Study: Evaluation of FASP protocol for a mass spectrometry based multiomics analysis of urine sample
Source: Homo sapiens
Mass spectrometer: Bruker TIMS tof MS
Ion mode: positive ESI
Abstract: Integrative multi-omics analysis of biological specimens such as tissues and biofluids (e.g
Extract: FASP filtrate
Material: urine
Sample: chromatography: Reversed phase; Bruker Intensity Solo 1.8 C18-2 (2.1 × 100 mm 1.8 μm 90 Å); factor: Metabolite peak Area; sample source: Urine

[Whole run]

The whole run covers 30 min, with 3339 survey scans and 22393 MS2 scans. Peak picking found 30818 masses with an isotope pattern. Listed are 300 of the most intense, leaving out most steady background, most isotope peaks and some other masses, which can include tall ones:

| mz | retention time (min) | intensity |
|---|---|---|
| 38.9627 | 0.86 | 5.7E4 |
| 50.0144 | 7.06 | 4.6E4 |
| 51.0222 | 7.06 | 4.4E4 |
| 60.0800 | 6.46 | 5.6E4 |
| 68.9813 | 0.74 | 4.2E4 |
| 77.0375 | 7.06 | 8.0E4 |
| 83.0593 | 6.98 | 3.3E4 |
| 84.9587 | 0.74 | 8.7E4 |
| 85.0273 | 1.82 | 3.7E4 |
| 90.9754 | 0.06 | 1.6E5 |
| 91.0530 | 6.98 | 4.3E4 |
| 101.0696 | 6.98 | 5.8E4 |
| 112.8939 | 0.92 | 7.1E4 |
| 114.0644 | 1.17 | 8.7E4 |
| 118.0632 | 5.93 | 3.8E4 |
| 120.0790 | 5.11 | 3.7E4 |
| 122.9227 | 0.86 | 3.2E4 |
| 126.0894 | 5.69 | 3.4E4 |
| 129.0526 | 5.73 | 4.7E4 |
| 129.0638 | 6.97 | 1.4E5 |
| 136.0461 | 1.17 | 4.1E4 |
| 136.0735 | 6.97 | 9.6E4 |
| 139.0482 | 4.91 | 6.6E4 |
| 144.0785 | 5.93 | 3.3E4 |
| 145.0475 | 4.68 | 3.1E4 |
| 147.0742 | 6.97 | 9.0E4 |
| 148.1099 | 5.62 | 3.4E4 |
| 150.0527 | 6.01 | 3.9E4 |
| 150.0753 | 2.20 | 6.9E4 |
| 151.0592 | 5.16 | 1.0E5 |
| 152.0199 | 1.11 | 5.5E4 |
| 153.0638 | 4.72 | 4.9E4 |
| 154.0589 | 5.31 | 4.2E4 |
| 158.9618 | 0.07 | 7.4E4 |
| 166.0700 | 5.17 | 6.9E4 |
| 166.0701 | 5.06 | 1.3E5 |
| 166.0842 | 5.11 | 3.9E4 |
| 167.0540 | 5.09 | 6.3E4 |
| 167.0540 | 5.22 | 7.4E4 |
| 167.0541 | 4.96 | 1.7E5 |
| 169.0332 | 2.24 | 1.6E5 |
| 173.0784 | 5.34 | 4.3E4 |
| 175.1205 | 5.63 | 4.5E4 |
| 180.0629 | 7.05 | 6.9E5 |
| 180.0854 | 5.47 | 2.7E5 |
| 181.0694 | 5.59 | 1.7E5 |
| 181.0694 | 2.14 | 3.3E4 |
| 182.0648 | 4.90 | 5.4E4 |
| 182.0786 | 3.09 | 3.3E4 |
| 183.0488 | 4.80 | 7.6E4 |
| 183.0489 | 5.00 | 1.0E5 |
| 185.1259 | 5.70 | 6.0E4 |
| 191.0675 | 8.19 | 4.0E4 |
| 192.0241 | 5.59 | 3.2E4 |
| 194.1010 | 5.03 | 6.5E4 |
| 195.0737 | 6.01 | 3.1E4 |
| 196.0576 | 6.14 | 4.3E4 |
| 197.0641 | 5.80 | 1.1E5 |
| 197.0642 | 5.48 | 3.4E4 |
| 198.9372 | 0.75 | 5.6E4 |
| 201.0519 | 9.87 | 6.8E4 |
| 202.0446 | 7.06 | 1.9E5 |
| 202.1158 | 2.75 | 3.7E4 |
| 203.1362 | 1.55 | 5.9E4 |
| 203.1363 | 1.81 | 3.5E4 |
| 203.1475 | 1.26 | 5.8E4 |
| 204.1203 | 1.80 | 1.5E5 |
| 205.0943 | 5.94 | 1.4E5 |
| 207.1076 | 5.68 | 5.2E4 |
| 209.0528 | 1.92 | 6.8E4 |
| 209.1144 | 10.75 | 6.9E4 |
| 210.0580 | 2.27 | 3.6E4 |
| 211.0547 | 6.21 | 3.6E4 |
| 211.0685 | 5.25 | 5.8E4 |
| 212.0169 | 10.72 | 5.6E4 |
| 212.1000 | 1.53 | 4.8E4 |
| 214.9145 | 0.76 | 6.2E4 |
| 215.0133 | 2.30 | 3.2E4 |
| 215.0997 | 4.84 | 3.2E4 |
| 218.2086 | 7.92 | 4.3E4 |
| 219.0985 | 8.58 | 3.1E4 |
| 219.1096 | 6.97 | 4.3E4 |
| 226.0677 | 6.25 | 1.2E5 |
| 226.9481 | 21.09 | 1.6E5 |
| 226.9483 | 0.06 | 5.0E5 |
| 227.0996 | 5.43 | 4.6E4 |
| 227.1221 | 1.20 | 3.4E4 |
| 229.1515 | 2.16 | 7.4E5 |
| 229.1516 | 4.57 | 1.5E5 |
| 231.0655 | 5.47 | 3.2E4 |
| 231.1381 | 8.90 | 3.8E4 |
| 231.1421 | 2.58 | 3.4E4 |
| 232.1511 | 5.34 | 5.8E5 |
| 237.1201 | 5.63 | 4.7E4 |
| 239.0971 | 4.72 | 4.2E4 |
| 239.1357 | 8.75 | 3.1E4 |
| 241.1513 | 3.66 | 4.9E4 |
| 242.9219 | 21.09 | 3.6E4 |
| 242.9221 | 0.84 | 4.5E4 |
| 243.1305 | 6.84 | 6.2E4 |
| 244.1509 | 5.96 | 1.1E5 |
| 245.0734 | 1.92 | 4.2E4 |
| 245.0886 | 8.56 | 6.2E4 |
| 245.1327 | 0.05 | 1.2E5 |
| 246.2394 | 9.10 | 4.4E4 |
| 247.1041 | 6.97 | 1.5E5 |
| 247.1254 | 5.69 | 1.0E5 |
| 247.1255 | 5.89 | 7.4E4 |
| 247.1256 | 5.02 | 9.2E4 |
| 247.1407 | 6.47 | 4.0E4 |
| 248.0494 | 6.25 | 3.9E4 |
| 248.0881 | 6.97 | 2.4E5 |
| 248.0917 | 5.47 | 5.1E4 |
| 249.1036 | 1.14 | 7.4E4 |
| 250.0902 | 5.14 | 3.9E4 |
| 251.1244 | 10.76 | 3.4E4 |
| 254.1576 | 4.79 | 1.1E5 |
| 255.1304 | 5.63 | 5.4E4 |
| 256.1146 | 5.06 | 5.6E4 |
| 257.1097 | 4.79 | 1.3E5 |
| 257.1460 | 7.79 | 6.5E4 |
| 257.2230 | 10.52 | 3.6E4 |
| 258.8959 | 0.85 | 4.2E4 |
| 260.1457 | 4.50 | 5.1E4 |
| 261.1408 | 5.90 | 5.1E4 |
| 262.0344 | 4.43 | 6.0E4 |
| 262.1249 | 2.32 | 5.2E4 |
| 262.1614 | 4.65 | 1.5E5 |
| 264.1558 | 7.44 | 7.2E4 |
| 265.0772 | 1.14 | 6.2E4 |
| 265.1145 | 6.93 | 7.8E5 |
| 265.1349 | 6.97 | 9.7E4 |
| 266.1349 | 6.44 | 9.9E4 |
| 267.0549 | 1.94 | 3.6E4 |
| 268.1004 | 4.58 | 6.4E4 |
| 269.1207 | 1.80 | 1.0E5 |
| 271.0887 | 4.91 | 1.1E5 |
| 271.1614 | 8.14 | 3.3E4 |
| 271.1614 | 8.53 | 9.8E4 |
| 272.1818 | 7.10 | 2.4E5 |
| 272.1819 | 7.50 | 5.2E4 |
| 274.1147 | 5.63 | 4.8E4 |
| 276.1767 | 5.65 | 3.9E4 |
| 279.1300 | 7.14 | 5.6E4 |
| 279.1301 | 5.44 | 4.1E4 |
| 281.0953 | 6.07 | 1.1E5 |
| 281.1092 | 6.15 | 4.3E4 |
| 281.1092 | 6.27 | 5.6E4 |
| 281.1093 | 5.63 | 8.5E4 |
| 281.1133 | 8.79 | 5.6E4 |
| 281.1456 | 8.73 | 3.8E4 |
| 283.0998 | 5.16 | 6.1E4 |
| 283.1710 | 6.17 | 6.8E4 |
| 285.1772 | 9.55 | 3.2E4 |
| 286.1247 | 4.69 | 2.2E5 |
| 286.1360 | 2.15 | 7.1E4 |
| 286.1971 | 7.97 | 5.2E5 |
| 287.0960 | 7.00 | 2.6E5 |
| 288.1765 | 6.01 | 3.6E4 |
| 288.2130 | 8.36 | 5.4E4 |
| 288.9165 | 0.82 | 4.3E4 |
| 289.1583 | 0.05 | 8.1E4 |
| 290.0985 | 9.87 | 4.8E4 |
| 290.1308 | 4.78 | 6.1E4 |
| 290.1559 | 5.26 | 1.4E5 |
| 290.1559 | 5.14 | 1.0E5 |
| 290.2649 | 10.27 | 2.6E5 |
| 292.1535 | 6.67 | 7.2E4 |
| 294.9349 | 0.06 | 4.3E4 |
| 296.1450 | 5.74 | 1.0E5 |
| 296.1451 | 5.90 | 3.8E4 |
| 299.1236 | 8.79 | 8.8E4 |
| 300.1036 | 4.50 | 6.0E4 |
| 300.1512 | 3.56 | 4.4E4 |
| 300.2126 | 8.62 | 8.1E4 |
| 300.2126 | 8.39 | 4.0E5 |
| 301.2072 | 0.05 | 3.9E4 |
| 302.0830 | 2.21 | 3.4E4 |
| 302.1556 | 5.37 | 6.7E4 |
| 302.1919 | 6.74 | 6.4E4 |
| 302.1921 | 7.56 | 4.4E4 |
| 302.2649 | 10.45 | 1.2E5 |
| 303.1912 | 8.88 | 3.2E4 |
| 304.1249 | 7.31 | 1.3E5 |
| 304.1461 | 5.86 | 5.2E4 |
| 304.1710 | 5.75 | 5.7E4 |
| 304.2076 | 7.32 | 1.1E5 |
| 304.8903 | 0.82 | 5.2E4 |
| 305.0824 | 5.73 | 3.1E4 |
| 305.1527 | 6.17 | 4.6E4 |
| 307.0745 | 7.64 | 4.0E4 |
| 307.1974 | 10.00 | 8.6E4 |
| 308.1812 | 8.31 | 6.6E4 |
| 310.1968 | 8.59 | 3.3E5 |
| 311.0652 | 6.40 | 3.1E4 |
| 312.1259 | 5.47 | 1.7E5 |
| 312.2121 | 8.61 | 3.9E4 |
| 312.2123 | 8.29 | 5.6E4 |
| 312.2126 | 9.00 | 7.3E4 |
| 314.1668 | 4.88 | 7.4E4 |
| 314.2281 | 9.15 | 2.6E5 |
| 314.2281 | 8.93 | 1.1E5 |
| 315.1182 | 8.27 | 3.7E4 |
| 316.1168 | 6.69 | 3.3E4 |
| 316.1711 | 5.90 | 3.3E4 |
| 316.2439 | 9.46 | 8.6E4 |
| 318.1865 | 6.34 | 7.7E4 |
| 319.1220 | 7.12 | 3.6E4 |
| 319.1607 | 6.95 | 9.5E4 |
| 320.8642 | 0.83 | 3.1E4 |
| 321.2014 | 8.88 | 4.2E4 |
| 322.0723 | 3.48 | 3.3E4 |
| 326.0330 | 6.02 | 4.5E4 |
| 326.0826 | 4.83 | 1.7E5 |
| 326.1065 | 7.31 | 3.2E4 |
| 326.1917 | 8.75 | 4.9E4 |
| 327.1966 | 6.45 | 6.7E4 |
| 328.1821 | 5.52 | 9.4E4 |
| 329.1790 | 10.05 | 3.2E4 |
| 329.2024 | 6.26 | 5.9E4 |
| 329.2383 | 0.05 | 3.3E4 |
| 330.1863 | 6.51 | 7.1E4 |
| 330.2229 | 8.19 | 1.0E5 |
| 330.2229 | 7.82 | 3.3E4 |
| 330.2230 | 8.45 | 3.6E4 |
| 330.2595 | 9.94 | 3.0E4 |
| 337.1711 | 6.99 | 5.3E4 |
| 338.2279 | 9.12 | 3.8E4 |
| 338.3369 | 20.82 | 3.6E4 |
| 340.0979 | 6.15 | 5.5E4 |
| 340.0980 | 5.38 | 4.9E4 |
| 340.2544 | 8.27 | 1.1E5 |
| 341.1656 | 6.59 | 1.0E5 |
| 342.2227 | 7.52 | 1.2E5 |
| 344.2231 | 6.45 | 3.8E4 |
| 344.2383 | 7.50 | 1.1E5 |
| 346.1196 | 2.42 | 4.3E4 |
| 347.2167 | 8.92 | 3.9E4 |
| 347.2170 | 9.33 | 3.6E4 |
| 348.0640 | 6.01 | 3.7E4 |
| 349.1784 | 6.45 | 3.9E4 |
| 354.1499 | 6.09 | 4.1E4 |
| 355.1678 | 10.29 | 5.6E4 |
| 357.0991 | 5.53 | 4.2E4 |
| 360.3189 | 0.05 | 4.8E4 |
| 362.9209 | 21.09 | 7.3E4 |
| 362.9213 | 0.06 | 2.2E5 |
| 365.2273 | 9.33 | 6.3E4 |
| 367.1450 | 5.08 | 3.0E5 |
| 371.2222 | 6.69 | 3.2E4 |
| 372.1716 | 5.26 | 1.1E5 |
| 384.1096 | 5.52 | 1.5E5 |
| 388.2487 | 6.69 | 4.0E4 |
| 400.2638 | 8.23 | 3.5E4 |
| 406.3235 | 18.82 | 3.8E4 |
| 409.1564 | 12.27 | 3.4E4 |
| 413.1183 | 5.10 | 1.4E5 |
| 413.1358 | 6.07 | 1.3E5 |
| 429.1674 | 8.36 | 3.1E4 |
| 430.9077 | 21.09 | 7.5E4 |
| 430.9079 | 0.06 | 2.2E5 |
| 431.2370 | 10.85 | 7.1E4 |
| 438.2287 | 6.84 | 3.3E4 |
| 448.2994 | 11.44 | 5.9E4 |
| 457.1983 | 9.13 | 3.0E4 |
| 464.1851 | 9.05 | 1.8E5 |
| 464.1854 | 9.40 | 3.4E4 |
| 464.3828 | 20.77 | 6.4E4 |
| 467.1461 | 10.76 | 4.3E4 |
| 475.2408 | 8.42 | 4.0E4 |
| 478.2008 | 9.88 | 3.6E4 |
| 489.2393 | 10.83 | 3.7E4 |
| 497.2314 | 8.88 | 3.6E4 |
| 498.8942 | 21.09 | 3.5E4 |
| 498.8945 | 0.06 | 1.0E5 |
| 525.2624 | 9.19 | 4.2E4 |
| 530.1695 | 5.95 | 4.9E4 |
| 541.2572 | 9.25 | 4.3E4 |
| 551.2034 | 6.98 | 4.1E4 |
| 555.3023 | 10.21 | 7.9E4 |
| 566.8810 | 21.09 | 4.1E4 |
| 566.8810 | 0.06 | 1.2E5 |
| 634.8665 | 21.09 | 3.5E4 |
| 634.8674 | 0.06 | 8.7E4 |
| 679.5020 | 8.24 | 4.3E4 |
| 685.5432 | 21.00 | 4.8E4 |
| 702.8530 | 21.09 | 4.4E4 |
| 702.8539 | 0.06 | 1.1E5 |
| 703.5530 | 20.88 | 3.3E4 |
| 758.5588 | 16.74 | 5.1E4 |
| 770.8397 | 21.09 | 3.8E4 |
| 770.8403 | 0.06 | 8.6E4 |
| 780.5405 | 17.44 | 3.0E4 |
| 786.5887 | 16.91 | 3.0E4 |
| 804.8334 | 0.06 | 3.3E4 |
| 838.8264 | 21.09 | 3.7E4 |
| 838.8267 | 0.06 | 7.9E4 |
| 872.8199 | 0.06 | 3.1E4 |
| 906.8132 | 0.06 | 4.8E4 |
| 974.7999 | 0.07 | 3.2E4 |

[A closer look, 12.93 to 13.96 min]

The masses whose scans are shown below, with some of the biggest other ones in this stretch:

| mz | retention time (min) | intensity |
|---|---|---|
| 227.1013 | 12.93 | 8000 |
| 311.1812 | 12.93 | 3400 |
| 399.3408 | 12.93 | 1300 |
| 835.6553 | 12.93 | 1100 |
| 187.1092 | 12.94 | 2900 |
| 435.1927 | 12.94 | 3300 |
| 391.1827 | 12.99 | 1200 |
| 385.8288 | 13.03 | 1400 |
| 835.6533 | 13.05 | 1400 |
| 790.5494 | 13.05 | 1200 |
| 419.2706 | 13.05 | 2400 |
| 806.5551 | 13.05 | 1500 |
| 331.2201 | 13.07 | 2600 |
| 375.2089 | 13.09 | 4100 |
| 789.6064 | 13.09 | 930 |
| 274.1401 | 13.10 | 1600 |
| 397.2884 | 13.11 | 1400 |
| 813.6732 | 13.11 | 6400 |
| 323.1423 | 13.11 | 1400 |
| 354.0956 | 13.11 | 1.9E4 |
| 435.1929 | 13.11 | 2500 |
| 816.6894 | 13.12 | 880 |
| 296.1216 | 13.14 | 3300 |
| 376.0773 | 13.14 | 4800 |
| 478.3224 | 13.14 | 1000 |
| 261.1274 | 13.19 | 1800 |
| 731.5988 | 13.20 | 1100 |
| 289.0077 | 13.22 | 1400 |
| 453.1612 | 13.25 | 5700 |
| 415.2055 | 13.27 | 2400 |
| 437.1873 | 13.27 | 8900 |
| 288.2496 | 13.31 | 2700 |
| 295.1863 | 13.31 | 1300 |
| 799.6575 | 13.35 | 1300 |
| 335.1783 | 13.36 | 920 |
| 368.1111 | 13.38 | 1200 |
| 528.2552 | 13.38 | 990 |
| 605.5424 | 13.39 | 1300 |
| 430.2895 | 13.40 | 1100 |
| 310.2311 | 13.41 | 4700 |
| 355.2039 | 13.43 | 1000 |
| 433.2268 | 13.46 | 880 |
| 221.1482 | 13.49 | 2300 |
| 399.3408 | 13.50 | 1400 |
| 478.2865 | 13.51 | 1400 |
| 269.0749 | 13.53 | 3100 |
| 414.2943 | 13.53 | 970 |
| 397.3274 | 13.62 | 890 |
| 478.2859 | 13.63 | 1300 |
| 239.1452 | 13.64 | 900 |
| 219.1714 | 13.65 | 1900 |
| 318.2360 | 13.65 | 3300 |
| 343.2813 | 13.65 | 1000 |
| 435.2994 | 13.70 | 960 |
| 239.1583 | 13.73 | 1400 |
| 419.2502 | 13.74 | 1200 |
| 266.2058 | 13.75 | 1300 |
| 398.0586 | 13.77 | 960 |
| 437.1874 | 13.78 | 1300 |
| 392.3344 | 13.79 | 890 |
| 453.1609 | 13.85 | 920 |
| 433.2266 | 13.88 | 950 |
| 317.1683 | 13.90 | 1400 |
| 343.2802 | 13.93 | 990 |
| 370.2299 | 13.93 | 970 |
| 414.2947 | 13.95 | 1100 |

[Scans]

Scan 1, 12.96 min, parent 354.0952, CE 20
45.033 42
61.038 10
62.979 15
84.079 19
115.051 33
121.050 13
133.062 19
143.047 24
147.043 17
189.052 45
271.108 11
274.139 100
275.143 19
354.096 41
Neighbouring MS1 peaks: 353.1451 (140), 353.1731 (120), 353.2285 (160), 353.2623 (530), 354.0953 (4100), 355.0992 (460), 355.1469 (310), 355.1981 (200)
C16H20NO6S+; most likely C16H19NO6S as [M+H]+. No structure assigned. A better scan would help confirm this. Confidence 0.88.
Peak assignments:
  m/z 354.096 precursor
  m/z 274.139 C16H20NO3+
  m/z 189.052 C11H9O3+
  m/z 147.043 C9H7O2+
  m/z 143.047 C10H7O+
  m/z 133.062 C9H9O+
  m/z 121.050 C4H9O4+
  m/z 84.079 C5H10N+
  m/z 45.033 C2H5O+

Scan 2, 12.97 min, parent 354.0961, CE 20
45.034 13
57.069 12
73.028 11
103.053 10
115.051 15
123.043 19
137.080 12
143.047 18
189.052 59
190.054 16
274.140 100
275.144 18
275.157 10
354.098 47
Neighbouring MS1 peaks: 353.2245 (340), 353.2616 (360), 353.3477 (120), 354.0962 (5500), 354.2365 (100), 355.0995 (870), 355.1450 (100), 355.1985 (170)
C16H20NO6S+; most likely C16H19NO6S as [M+H]+. No structure assigned. Confidence 0.90.
Structure candidates for C16H19NO6S [M+H]+, most likely first:
  O=C(C=CC=Cc1ccc(O)c(OS(=O)(=O)O)c1)N1CCCCC1 (in silico) (7%)
  O=C(C=CC=Cc1ccc(OS(=O)(=O)O)c(O)c1)N1CCCCC1 (in silico) (4%)
  something else (89%)
Peak assignments:
  m/z 354.098 precursor
  m/z 274.140 C16H20NO3+
  m/z 189.052 C11H9O3+
  m/z 143.047 C10H7O+
  m/z 137.080 C5H13O4+
  m/z 123.043 C7H7O2+
  m/z 103.053 C8H7+
  m/z 73.028 C3H5O2+
  m/z 57.069 C4H9+
  m/z 45.034 C2H5O+

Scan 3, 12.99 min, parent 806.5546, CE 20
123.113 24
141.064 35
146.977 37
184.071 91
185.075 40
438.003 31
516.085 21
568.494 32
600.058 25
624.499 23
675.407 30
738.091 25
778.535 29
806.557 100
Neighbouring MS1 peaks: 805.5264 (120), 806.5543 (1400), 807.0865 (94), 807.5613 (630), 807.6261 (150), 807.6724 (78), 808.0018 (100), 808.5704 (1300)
Ion formula probably C46H81NO8P+. A better scan would help confirm this.

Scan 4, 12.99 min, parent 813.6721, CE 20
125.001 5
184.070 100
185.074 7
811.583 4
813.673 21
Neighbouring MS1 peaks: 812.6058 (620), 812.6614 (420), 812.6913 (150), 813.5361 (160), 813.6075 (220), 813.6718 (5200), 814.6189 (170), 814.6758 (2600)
Likely the lipid SM 42:2;O2 (C47H93N2O6P, [M+H]+). A better scan would help confirm this. Confidence 0.84.
Peak assignments:
  m/z 813.673 precursor
  m/z 184.070 C5H15NO4P+
  m/z 125.001 C2H6O4P+

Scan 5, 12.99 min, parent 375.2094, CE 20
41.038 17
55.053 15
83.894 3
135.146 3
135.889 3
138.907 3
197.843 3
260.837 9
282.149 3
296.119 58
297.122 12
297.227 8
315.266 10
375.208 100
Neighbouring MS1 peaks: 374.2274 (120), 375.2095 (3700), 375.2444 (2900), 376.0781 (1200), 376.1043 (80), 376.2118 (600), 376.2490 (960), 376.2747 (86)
Small ions: 55.053 C4H7+, 41.038 C3H5+.

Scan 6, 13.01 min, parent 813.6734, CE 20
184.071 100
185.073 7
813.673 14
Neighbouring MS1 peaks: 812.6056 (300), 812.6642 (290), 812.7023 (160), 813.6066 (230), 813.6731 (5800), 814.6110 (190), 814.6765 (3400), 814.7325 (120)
Likely the lipid SM 42:2;O2 (C47H93N2O6P, [M+H]+). Confidence 0.90.
Peak assignments:
  m/z 813.673 precursor
  m/z 184.071 C5H15NO4P+

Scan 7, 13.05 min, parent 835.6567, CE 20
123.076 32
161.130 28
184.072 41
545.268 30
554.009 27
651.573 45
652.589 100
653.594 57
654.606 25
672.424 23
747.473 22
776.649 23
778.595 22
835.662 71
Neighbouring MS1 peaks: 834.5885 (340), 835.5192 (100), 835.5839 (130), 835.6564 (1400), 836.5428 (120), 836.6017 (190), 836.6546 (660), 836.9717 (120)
Likely the lipid SM 42:2;O2 (C47H93N2O6P, [M+Na]+). This ion alone may not settle the call. Confidence 0.81.

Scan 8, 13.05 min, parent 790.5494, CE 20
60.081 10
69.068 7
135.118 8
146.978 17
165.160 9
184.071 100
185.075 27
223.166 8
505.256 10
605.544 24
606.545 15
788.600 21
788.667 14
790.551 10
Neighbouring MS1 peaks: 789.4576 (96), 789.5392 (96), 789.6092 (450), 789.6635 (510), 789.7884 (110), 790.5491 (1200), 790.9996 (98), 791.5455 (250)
A weak lead: PS 36:1, C42H80NO10P, [M+H]+. Confidence 0.58.
Peak assignments:
  m/z 790.551 precursor
  m/z 606.545 C38H72NO4+
  m/z 505.256 C24H42O9P+
  m/z 223.166 C14H23O2+
  m/z 184.071 C5H15NO4P+
  m/z 69.068 C5H9+
  m/z 60.081 C3H10N+

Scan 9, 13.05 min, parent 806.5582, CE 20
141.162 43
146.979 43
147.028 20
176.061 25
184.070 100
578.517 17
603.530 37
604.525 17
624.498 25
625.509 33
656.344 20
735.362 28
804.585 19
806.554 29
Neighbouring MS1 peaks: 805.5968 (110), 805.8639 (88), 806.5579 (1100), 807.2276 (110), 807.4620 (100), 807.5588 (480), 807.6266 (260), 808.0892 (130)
A weak lead: PC 38:6, C46H80NO8P, [M+H]+. A better scan would help confirm this. Confidence 0.64.
Peak assignments:
  m/z 147.028 C5H7O5+
  m/z 141.162 C10H21+

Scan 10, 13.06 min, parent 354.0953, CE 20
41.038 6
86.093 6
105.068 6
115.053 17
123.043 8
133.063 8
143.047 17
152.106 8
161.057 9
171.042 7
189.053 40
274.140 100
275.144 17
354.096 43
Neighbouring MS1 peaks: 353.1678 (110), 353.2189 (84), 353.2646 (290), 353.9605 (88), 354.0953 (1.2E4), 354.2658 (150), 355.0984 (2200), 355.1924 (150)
C16H20NO6S+; most likely C16H19NO6S as [M+H]+. No structure assigned. Confidence 0.93.
Structure candidates for C16H19NO6S [M+H]+, most likely first:
  O=C(C=CC=Cc1ccc(O)c(OS(=O)(=O)O)c1)N1CCCCC1 (in silico) (7%)
  O=C(C=CC=Cc1ccc(OS(=O)(=O)O)c(O)c1)N1CCCCC1 (in silico) (4%)
  something else (89%)
Peak assignments:
  m/z 354.096 precursor
  m/z 274.140 C16H20NO3+
  m/z 189.053 C11H9O3+
  m/z 171.042 C11H7O2+
  m/z 161.057 C10H9O2+
  m/z 152.106 C9H14NO+
  m/z 143.047 C10H7O+
  m/z 133.063 C9H9O+
  m/z 123.043 C7H7O2+
  m/z 115.053 C9H7+
  m/z 105.068 C8H9+
  m/z 41.038 C3H5+

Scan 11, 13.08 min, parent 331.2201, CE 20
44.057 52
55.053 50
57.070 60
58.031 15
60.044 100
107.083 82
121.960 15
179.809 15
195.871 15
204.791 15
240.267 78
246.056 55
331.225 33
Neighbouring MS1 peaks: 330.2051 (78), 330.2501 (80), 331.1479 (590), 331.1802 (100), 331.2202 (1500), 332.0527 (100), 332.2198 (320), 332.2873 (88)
Small ions: 60.044 C2H6NO+, 57.070 C4H9+, 55.053 C4H7+.

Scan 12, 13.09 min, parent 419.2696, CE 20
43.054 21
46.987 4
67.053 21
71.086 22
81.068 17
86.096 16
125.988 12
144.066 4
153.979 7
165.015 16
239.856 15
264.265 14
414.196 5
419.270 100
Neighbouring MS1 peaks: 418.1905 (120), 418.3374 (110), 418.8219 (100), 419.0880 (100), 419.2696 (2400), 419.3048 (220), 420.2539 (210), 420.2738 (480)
Small ions: 86.096 C5H12N+, 71.086 C5H11+, 43.054 C3H7+. Often a marker: 86.096 (leucine or isoleucine immonium); isomers are possible.

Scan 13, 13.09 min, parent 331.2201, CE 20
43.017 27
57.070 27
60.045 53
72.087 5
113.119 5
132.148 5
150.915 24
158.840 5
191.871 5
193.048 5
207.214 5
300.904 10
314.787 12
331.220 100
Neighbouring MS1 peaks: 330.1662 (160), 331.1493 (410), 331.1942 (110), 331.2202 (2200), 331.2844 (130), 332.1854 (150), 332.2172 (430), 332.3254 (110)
Small ions: 132.148 C6H18N3+, 60.045 C2H6NO+, 57.070 C4H9+, 43.017 C2H3O+.

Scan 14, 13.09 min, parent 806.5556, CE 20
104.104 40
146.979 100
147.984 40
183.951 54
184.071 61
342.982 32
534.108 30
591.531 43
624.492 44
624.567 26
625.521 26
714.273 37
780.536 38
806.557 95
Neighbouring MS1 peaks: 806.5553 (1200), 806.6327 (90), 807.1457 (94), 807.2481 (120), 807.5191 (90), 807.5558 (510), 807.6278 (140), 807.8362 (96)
Ion formula C46H81NO8P+; adduct and structure open. A better scan would help confirm this.

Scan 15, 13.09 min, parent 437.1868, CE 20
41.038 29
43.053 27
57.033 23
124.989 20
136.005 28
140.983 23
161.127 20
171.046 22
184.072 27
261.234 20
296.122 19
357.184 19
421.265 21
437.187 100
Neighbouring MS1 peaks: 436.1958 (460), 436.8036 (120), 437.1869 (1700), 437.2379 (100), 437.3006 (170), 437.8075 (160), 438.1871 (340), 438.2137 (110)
Small ions: 57.033 C3H5O+, 43.053 C3H7+, 41.038 C3H5+.

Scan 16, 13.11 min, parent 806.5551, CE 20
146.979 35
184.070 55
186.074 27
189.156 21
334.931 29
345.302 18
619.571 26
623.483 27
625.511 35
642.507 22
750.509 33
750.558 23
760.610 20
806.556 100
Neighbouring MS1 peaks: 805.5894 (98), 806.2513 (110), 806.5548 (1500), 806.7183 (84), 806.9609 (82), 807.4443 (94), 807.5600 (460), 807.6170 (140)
A weak lead: PC 38:6, C46H80NO8P, [M+H]+. A better scan would help confirm this. Confidence 0.60.
Peak assignments:
  m/z 806.556 precursor
  m/z 750.509 C42H73NO8P+
  m/z 619.571 C44H75O+
  m/z 186.074 C8H12NO4+
  m/z 184.070 C5H15NO4P+

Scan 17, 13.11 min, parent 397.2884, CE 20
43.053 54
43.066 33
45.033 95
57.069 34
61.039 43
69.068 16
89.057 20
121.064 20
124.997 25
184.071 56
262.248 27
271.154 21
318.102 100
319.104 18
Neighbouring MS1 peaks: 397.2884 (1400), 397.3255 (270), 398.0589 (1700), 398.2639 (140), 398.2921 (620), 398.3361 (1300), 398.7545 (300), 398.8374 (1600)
Small ions: 69.068 C5H9+, 57.069 C4H9+, 45.033 C2H5O+, 43.053 C3H7+. The spectrum may be mixed.

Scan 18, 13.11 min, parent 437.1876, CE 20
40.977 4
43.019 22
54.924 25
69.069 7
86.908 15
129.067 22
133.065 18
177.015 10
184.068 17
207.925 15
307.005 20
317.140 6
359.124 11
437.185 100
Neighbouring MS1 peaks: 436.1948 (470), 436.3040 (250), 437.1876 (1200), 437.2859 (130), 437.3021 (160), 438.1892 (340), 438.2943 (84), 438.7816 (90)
Small ions: 69.069 C5H9+, 43.019 C2H3O+.

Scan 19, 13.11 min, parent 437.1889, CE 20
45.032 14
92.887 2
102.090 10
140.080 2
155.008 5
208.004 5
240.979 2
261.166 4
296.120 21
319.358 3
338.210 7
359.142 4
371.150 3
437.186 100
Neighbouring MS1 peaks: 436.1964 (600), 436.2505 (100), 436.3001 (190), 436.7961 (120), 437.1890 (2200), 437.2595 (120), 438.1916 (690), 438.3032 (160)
Ion formula probably C24H30NaO6+. This ion alone may not settle the call. Confidence 0.76.
Peak assignments:
  m/z 437.186 precursor
  m/z 371.150 C21H23O6+
  m/z 359.142 C18H24NaO6+
  m/z 45.032 C2H5O+

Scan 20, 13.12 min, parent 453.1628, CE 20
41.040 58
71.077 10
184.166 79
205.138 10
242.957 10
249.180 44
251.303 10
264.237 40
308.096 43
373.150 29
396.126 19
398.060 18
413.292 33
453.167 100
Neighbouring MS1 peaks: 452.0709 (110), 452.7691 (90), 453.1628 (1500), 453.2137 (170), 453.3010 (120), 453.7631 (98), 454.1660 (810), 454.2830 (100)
Comes out with scan 19, and together they fit one molecule, C24H30O6, as [M+Na]+ there and [M+K]+ here. The ion is then C24H30KO6+.

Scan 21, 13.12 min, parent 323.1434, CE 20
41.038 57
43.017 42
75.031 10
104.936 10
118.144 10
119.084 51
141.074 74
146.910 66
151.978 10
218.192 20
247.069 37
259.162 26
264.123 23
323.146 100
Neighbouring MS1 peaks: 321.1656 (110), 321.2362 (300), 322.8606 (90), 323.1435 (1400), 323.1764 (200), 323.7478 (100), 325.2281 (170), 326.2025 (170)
Small ions: 43.017 C2H3O+, 41.038 C3H5+.

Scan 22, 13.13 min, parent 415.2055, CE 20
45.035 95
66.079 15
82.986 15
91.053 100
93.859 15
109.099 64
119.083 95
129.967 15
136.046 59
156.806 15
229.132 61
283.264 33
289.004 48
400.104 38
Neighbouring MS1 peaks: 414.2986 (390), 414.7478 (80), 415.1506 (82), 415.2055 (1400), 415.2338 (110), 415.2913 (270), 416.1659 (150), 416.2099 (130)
Elutes with scan 19, and together they fit one molecule, C24H30O6, as [M+Na]+ there and [M+H]+ here. That would make the ion C24H31O6+.

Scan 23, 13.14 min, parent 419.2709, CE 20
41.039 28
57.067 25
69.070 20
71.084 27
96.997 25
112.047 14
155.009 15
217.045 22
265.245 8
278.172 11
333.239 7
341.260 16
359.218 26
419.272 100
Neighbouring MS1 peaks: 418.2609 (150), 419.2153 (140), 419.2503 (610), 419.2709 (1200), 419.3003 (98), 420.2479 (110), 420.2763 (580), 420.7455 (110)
Small ions: 71.084 C5H11+, 69.070 C5H9+, 41.039 C3H5+.

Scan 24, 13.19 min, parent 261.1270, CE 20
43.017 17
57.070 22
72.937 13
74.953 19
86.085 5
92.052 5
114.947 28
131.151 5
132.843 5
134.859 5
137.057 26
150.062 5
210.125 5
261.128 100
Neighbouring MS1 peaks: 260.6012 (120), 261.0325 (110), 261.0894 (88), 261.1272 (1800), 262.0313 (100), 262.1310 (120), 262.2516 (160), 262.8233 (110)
Small ions: 57.070 C4H9+, 43.017 C2H3O+.

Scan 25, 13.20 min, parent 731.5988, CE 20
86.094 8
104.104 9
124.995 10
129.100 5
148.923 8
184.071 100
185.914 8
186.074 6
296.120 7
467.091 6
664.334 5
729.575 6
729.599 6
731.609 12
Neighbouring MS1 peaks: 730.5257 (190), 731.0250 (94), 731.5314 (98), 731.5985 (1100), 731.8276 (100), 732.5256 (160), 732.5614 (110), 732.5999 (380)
sphingomyelin; SM 36:1;O2; C41H83N2O6P; [M+H]+.
Peak assignments:
  m/z 731.609 precursor
  m/z 184.071 C5H15NO4P+

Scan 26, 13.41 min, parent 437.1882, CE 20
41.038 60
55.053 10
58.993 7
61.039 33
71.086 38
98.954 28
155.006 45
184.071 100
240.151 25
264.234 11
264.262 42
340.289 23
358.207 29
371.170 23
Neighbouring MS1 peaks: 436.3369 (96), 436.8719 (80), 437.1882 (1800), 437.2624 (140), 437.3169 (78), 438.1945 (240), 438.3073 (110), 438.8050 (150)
Small ions: 71.086 C5H11+, 55.053 C4H7+, 41.038 C3H5+.

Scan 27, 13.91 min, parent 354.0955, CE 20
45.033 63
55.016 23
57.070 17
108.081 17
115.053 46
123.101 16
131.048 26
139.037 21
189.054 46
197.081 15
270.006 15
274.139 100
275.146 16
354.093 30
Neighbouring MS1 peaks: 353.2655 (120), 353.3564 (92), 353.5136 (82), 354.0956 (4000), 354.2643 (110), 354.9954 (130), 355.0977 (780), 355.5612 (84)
C16H20NO6S+; most likely C16H19NO6S as [M+H]+. No structure assigned. A better scan would help confirm this. Confidence 0.88.
Peak assignments:
  m/z 270.006 C10H8NO6S+
  m/z 197.081 C10H13O4+
  m/z 189.054 C11H9O3+
  m/z 139.037 C7H7O3+
  m/z 131.048 C9H7O+
  m/z 115.053 C9H7+
  m/z 108.081 C7H10N+
  m/z 57.070 C4H9+
  m/z 55.016 C3H3O+
  m/z 45.033 C2H5O+

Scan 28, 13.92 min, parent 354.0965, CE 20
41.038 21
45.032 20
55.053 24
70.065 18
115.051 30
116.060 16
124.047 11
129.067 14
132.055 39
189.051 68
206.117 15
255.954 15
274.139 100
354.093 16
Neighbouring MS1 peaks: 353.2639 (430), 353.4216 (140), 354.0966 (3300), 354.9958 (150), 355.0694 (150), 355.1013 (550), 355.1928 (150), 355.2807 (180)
Ion formula C16H20NO6S+; adduct and structure open. A better scan would help confirm this. Some main peaks are unassigned, so the spectrum may be mixed.

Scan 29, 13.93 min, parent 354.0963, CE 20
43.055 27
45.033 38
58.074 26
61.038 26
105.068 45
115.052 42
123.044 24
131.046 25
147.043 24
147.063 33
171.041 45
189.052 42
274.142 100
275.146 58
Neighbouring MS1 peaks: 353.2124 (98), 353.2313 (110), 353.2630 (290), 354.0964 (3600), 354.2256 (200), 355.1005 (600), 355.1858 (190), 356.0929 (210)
C16H20NO6S+; most likely C16H19NO6S as [M+H]+. No structure assigned. A better scan would help confirm this. Confidence 0.88.
Peak assignments:
  m/z 274.142 C16H20NO3+
  m/z 189.052 C11H9O3+
  m/z 147.063 C6H11O4+
  m/z 147.043 C9H7O2+
  m/z 123.044 C7H7O2+
  m/z 115.052 C9H7+
  m/z 105.068 C8H9+
  m/z 45.033 C2H5O+
  m/z 43.055 C3H7+

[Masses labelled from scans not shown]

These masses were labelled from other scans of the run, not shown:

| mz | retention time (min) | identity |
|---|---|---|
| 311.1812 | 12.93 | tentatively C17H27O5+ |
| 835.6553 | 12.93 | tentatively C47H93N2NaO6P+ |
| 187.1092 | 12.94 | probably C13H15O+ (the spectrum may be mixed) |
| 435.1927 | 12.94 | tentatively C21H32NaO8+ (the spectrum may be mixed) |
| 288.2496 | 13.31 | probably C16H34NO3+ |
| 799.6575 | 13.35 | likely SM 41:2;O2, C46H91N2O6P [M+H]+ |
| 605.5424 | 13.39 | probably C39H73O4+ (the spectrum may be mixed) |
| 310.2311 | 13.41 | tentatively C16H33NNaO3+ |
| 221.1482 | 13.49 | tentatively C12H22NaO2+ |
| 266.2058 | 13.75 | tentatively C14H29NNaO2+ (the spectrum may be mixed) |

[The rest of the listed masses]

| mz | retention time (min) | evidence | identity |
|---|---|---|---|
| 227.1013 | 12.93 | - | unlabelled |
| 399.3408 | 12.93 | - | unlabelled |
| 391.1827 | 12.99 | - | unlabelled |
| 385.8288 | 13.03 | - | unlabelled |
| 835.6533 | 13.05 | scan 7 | likely SM 42:2;O2, C47H93N2O6P [M+Na]+ |
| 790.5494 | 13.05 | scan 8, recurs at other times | tentatively PS 36:1, C42H80NO10P [M+H]+ (perhaps background, or a peak's tail) |
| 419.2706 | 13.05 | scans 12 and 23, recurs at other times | unlabelled (perhaps background, or a peak's tail) |
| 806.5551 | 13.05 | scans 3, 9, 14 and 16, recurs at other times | tentatively PC 38:6, C46H80NO8P [M+H]+ (perhaps background, or a peak's tail) |
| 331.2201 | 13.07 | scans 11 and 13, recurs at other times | unlabelled (perhaps background, or a peak's tail) |
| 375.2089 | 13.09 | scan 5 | unlabelled |
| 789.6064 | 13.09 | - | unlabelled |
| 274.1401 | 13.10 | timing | probably an in-source fragment of the molecule that gives 354.0956 (C16H19NO6S) |
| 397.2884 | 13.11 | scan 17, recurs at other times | unlabelled (perhaps background, or a peak's tail) |
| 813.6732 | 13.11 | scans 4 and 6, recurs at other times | likely SM 42:2;O2, C47H93N2O6P [M+H]+ (perhaps background, or a peak's tail) |
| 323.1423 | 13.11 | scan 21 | unlabelled |
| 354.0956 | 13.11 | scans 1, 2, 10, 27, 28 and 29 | probably C16H19NO6S [M+H]+ |
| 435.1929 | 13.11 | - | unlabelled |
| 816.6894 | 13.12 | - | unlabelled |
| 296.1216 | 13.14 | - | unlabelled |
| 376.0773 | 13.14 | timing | probably [M+Na]+ of the molecule that gives 354.0956 (C16H19NO6S) |
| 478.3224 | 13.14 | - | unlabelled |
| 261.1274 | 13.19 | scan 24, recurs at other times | unlabelled (perhaps background, or a peak's tail) |
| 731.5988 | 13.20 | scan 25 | SM 36:1;O2, C41H83N2O6P [M+H]+ |
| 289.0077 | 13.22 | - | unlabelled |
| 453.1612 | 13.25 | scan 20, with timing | probably [M+K]+ of the molecule that gives 437.1873 (tentatively C24H30O6) |
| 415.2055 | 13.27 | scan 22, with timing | probably [M+H]+ of the molecule that gives 437.1873 (tentatively C24H30O6) |
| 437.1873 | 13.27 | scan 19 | tentatively C24H30NaO6+, which with 415.2055 and 453.1612 fits [M+Na]+ of C24H30O6 |
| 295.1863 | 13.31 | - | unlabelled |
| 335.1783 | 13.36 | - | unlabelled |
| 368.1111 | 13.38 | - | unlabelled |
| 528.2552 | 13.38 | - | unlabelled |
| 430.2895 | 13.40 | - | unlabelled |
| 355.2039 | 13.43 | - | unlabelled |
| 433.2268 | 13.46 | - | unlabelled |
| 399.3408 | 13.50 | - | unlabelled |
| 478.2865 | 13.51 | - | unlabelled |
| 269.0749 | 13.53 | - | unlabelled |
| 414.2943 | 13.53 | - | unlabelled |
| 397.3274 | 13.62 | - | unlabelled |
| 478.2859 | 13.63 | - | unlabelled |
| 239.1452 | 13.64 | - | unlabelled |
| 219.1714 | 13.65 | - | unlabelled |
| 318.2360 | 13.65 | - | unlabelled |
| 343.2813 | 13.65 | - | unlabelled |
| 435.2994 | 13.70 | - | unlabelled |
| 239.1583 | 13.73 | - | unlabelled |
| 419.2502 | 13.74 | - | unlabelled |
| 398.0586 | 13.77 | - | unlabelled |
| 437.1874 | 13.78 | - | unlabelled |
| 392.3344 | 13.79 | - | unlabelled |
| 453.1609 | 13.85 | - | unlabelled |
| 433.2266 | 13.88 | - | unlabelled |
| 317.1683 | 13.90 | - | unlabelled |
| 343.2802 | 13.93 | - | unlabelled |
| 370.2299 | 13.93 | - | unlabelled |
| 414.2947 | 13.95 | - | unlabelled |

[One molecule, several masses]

- At 13.11 min, 3 masses probably come from one molecule, C16H19NO6S: 354.0956 [M+H]+, 376.0773 [M+Na]+ and 274.1401 fragment.
- At 13.27 min, 3 masses probably come from one molecule, C24H30O6: 437.1873 [M+Na]+, 415.2055 [M+H]+ and 453.1612 [M+K]+.